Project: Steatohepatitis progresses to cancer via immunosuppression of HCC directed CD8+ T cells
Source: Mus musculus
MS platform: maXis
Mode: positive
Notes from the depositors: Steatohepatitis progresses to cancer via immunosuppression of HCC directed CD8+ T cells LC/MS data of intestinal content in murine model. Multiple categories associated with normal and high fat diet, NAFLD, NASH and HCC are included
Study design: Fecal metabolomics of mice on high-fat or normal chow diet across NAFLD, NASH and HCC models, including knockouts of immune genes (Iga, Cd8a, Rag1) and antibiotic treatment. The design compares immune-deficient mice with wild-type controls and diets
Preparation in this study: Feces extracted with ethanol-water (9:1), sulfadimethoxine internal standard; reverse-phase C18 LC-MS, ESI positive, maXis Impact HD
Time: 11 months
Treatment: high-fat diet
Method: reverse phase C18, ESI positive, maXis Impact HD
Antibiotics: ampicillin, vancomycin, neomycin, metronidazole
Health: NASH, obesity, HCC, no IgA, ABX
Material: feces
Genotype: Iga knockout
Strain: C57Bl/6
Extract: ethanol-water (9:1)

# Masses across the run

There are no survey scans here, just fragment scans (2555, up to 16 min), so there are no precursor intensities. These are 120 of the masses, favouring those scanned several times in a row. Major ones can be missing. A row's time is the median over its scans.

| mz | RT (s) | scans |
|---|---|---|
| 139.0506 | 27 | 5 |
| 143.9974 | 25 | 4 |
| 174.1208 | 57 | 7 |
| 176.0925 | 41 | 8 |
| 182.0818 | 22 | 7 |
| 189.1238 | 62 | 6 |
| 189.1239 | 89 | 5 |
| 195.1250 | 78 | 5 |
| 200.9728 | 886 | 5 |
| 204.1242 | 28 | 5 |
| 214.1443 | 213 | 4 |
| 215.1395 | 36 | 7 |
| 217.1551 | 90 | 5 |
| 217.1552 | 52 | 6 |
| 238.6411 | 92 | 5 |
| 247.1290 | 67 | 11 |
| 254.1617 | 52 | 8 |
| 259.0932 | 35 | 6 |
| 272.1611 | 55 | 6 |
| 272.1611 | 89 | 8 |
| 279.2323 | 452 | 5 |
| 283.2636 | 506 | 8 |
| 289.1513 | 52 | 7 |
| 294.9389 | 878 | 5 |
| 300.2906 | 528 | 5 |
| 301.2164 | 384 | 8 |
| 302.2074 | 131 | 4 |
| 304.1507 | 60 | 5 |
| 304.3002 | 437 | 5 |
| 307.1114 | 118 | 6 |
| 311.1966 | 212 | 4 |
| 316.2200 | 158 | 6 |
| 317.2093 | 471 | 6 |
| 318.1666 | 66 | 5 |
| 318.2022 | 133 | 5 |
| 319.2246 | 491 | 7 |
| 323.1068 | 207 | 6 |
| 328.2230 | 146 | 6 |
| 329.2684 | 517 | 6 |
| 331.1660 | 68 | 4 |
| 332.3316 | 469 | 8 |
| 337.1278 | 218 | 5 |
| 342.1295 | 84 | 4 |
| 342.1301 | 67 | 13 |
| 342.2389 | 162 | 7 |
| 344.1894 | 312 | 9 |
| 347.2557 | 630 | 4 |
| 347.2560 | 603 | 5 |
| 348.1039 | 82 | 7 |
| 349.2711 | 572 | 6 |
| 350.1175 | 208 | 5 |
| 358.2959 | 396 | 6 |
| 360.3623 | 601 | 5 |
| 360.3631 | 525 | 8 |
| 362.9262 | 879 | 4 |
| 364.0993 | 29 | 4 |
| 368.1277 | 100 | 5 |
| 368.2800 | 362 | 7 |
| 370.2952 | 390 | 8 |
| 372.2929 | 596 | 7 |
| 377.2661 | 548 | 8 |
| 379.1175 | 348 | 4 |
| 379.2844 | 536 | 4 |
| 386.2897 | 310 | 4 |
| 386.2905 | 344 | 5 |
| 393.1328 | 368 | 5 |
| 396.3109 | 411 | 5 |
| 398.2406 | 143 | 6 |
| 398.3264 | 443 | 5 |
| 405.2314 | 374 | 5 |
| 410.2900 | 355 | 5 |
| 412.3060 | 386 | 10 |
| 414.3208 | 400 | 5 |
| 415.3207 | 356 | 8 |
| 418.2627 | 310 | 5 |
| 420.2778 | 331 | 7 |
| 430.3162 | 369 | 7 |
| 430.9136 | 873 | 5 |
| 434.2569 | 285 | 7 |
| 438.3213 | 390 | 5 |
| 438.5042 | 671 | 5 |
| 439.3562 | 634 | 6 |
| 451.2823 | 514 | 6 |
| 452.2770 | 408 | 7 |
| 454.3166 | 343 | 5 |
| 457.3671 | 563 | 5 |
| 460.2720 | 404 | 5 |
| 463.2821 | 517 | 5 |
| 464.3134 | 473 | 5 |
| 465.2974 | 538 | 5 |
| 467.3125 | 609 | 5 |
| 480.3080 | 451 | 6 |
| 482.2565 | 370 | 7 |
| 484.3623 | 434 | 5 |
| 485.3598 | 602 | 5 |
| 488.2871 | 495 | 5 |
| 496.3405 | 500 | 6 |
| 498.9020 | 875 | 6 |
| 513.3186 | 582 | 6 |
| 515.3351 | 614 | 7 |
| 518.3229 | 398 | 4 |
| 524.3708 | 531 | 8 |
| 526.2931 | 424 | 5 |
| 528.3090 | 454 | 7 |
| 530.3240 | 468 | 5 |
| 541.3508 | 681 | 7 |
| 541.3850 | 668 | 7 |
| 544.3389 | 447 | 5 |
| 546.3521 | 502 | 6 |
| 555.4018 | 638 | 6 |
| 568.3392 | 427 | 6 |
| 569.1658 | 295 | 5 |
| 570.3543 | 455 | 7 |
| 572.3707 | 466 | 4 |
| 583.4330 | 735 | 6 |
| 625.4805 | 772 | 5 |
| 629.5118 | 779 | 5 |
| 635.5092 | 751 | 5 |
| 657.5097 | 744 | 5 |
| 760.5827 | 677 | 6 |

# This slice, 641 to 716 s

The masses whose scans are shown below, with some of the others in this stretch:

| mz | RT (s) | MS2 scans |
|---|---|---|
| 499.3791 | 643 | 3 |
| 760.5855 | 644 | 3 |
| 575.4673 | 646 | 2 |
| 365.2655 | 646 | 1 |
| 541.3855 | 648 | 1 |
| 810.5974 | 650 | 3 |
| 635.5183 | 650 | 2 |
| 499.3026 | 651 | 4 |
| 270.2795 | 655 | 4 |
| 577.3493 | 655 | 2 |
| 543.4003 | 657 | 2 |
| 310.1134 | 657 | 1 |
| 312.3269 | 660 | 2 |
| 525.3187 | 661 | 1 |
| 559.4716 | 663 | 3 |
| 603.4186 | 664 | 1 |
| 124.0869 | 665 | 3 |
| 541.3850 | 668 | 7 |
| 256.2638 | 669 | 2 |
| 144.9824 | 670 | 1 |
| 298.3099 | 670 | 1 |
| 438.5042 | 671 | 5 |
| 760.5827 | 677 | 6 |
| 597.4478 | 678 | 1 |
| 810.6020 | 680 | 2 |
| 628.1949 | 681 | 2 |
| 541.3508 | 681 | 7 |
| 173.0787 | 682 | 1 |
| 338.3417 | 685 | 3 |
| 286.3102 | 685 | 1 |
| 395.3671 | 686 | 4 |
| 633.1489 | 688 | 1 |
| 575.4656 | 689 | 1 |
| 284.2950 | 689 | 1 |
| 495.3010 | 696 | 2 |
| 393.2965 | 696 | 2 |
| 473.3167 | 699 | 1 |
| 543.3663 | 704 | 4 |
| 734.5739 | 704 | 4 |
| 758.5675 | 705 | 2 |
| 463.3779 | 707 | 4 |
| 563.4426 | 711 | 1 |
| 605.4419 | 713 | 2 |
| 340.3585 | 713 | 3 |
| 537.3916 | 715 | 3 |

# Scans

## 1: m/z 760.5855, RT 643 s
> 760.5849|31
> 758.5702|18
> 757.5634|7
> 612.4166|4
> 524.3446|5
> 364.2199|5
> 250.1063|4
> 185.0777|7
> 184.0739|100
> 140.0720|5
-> Lipid: PC 34:1 (C42H82NO8P, [M+H]+).
Peak formulas, by exact mass: 140.0720 C7H10NO2+; 184.0739 C5H15NO4P+; 760.5849 precursor

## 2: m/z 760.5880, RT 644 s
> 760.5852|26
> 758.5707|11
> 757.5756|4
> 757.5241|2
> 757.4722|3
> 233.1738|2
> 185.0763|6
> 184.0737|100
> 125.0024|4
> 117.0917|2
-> Fragments are those of a phosphatidylcholine. Mass fits PC 34:1, C42H82NO8P, as [M+H]+. Only the total of carbons and double bonds is known.
Peak formulas, by exact mass: 184.0737 C5H15NO4P+; 760.5852 precursor

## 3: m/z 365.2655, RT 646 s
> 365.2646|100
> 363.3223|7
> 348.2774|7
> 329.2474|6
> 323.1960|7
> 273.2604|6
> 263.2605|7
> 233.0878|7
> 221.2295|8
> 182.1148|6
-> Ion formula probably C20H38NaO4+. This ion alone may not settle the call.

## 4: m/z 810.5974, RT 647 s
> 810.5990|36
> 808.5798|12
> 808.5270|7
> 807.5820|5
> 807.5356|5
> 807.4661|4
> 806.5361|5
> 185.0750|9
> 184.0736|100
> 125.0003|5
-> Likely formula C46H84NO8P ([M+H]+, ion C46H85NO8P+). Estimated probability 0.90. Class: Glycerophospholipids.
Peak formulas, by exact mass: 125.0003 C2H6O4P+; 184.0736 C5H15NO4P+; 810.5990 precursor

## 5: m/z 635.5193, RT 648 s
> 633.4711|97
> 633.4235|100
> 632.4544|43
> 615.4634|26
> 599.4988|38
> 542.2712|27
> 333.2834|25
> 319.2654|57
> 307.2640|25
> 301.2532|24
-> Ion formula probably C39H71O6+. This scan alone may not settle the call. Much of the strong signal is not assigned to this ion.

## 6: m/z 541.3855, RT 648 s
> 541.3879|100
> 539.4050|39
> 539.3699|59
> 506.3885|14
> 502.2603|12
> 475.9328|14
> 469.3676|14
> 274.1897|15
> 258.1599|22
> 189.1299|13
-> Ion formula probably C34H53O5+. This scan alone may not settle the call.

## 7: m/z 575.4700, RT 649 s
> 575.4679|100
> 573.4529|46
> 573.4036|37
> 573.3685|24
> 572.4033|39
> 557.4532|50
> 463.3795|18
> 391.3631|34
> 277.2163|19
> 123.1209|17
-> Ion formula probably C36H63O5+. This scan alone may not settle the call.

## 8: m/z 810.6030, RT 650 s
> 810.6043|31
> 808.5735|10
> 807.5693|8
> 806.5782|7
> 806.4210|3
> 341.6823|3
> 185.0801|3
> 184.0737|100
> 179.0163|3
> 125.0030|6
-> Lipid: PC 38:4 (C46H84NO8P, [M+H]+). Sum composition; the individual chains are not resolved.
Peak formulas, by exact mass: 184.0737 C5H15NO4P+; 810.6043 precursor

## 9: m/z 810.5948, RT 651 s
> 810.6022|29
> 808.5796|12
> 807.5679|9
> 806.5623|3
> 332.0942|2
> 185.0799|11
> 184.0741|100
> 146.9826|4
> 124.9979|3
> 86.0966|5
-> Likely formula C46H84NO8P ([M+H]+, ion C46H85NO8P+). Estimated probability 0.94. Class: Glycerophospholipids.
Peak formulas, by exact mass: 86.0966 C5H12N+; 184.0741 C5H15NO4P+; 810.6022 precursor

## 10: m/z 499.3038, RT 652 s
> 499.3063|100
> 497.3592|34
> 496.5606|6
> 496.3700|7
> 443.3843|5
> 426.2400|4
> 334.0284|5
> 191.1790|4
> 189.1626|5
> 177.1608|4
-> No annotation.

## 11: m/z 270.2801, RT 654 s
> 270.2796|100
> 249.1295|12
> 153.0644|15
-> Ion formula probably C17H36NO+. This scan alone may not settle the call.

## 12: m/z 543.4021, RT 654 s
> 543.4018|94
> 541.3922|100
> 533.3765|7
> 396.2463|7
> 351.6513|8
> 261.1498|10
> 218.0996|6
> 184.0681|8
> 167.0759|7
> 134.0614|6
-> Ion formula probably C32H56NaO5+. This ion alone may not settle the call.

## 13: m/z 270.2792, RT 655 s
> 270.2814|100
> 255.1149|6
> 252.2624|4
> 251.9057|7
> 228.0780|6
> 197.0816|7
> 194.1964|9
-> Ion formula probably C17H36NO+. This scan alone may not settle the call.

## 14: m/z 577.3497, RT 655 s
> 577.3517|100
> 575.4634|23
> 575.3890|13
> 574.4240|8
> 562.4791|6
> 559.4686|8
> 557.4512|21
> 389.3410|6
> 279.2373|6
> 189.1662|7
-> Ion formula probably C34H50NaO6+. This ion alone may not settle the call.

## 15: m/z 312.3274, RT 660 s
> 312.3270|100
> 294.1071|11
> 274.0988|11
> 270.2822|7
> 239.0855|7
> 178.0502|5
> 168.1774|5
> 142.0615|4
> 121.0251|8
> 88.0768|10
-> Ion formula probably C20H42NO+. This scan alone may not settle the call.

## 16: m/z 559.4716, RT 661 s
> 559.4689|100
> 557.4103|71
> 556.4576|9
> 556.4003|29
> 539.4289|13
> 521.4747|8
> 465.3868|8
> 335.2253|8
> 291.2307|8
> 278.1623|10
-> Ion formula probably C36H63O4+. This scan alone may not settle the call.

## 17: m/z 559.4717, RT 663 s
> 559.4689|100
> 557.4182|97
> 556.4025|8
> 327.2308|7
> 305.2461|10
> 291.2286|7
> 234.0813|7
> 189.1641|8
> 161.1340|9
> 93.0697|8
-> Ion formula probably C36H63O4+. This scan alone may not settle the call.

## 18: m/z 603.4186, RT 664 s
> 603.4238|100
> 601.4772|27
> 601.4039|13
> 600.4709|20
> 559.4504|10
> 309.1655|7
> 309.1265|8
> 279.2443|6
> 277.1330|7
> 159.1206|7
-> No annotation.

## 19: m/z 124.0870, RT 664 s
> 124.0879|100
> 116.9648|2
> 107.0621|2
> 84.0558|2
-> Ion formula C6H10N3+; adduct and structure open. This scan alone may not settle the call.

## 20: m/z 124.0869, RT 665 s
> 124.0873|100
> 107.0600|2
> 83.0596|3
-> Ion formula C6H10N3+; adduct and structure open. Estimated probability 1.00.
Peak formulas, by exact mass: 83.0596 C4H7N2+ loss of C2H3N; 107.0600 C6H7N2+ loss of NH3; 124.0873 precursor

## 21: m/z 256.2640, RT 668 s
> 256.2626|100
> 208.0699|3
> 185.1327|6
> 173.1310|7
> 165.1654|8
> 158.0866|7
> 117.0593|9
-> Ion formula probably C16H34NO+.

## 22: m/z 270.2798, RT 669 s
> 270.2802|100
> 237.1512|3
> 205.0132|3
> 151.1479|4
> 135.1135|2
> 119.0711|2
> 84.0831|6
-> Ion formula probably C17H36NO+. This scan alone may not settle the call.

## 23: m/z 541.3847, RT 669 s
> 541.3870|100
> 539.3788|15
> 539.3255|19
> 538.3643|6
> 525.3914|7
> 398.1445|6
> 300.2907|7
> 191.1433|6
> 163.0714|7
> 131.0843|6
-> Ion formula probably C34H53O5+. This scan alone may not settle the call.

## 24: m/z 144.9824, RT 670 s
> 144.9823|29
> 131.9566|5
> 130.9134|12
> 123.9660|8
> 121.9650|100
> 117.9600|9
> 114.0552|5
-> Reads as inorganic or metal-containing ion. Estimated probability 0.80.

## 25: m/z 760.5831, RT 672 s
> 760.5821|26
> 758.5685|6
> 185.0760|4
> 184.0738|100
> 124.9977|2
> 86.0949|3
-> Level 3: PC 34:1 | C42H82NO8P | [M+H]+. Sum composition; the individual chains are not resolved.
Peak formulas, by exact mass: 184.0738 C5H15NO4P+; 760.5821 precursor

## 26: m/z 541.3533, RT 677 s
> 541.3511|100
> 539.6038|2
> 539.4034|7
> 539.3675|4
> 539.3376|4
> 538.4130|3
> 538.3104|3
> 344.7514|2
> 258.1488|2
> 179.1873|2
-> No confident match or formula.

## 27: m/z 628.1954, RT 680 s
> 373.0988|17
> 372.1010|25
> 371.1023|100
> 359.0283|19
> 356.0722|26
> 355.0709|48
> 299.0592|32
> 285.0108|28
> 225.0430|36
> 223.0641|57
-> Reads as siloxane background ion. Estimated probability 0.95.

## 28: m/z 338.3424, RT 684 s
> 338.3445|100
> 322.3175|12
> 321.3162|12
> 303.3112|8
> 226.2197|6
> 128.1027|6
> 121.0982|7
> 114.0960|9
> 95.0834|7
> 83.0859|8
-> Likely the lipid FA 22:1 amide (C22H43NO, [M+H]+).

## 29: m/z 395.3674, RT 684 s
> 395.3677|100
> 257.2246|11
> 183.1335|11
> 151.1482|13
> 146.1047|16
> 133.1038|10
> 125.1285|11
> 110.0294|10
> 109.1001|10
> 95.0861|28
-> Ion formula probably C29H47+.

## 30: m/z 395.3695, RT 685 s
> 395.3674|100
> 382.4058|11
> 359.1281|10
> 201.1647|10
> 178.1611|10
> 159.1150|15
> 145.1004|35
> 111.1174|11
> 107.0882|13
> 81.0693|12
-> Ion formula probably C29H47+. This scan alone may not settle the call.

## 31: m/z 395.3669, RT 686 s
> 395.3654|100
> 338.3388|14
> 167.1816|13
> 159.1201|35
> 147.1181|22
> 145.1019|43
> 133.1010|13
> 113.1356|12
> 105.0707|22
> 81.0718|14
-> Ion formula probably C29H47+.

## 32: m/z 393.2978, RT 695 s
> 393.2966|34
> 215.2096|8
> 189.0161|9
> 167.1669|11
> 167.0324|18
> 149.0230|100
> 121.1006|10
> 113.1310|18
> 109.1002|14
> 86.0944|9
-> Ion formula probably C24H41O4+. This scan alone may not settle the call. Estimated probability 0.90.
Structure candidates for C24H40O4 [M+H]+, most likely first: Hyodeoxycholic acid, CC(CCC(=O)O)C1CCC2C3CC(O)C4CC(O)CCC4(C)C3CCC12C 0.11; CC1CCC(C(C)C)C(OC(=O)C=CC(=O)OC2CC(C)CCC2C(C)C)C1 0.05; 2-[2-[diethoxy(phenyl)methyl]decoxymethyl]oxirane, CCCCCCCCC(COCC1CO1)C(OCC)(OCC)c1ccccc1 0.03; not listed 0.81
Peak formulas, by exact mass: 109.1002 C8H13+; 121.1006 C9H13+; 149.0230 C8H5O3+; 393.2966 precursor

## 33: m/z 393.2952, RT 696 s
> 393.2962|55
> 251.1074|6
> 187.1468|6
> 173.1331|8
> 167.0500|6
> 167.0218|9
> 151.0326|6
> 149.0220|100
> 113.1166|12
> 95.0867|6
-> Likely formula C22H42O4 ([M+Na]+, ion C22H42NaO4+). This scan alone may not settle the call. Estimated probability 0.75.
Structure candidates for C22H42O4 [M+Na]+, most likely first: Dioctyl adipate, CCCCCCCCOC(=O)CCCCC(=O)OCCCCCCCC 0.16; not listed 0.84
Peak formulas, by exact mass: 95.0867 C7H11+; 173.1331 C13H17+

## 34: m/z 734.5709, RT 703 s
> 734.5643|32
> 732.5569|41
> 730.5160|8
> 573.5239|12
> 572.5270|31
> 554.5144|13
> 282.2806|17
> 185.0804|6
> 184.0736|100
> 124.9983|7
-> Lipid: PC 32:0 (C40H80NO8P, [M+H]+). Sum composition; the individual chains are not resolved.
Peak formulas, by exact mass: 184.0736 C5H15NO4P+; 185.0804 C9H13O4+; 282.2806 C18H36NO+; 554.5144 C34H68NO4+ loss of C6H13O4P; 572.5270 C34H70NO5+ loss of C6H11O3P; 573.5239 C38H69O3+; 734.5643 precursor

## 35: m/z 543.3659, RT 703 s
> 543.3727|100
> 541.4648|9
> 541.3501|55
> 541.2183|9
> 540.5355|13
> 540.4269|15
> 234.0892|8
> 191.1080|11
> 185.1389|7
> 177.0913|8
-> Unassigned.

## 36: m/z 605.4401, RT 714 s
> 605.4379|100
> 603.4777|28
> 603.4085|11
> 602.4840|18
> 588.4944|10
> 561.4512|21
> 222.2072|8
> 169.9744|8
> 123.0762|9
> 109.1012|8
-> Precursor loses CO2 to 561.4512. Small ions: 109.1012 C8H13+.

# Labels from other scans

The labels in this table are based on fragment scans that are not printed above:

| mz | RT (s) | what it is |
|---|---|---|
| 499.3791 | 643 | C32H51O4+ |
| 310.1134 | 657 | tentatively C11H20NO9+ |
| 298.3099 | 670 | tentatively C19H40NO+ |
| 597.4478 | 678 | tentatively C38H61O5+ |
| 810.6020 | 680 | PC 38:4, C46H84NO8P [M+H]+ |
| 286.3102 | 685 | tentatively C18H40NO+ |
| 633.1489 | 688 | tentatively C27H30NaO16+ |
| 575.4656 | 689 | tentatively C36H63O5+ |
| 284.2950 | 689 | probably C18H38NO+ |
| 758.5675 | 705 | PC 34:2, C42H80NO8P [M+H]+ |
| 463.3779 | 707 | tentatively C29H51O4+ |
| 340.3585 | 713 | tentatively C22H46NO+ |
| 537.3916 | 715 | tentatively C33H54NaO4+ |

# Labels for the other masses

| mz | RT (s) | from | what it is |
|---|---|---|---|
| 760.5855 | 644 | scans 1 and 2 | PC 34:1, C42H82NO8P [M+H]+ |
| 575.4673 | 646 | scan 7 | tentatively C36H63O5+ |
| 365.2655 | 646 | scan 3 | tentatively C20H38NaO4+ |
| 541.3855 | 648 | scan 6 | tentatively C34H53O5+ |
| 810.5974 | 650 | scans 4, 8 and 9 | PC 38:4, C46H84NO8P [M+H]+ |
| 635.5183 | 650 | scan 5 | tentatively C39H71O6+ (the spectrum may be mixed) |
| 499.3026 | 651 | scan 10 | no label |
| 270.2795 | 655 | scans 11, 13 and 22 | tentatively C17H36NO+ |
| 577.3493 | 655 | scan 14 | tentatively C34H50NaO6+ |
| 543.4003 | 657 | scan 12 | tentatively C32H56NaO5+ |
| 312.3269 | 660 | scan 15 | tentatively C20H42NO+ |
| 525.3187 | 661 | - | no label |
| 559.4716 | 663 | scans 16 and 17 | tentatively C36H63O4+ |
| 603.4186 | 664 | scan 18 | no label |
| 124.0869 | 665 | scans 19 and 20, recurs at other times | probably C6H10N3+ (perhaps background, or a peak's tail) |
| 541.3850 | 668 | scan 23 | tentatively C34H53O5+ |
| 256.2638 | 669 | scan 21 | tentatively C16H34NO+ |
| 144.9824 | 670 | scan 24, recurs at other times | probably an inorganic or metal-containing ion (perhaps background, or a peak's tail) |
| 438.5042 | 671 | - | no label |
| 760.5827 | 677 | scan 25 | PC 34:1, C42H82NO8P [M+H]+ |
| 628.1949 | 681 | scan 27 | probably a siloxane background ion |
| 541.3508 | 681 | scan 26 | no label |
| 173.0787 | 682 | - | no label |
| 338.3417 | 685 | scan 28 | likely FA 22:1 amide, C22H43NO [M+H]+, usually a lab contaminant |
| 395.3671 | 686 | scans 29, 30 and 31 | tentatively C29H47+ |
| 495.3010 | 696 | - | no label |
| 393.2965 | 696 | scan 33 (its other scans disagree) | probably C22H42O4 [M+Na]+ |
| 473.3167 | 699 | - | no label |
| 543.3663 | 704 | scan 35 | no label |
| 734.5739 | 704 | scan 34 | PC 32:0, C40H80NO8P [M+H]+ |
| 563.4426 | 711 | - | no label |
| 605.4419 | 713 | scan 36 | no label |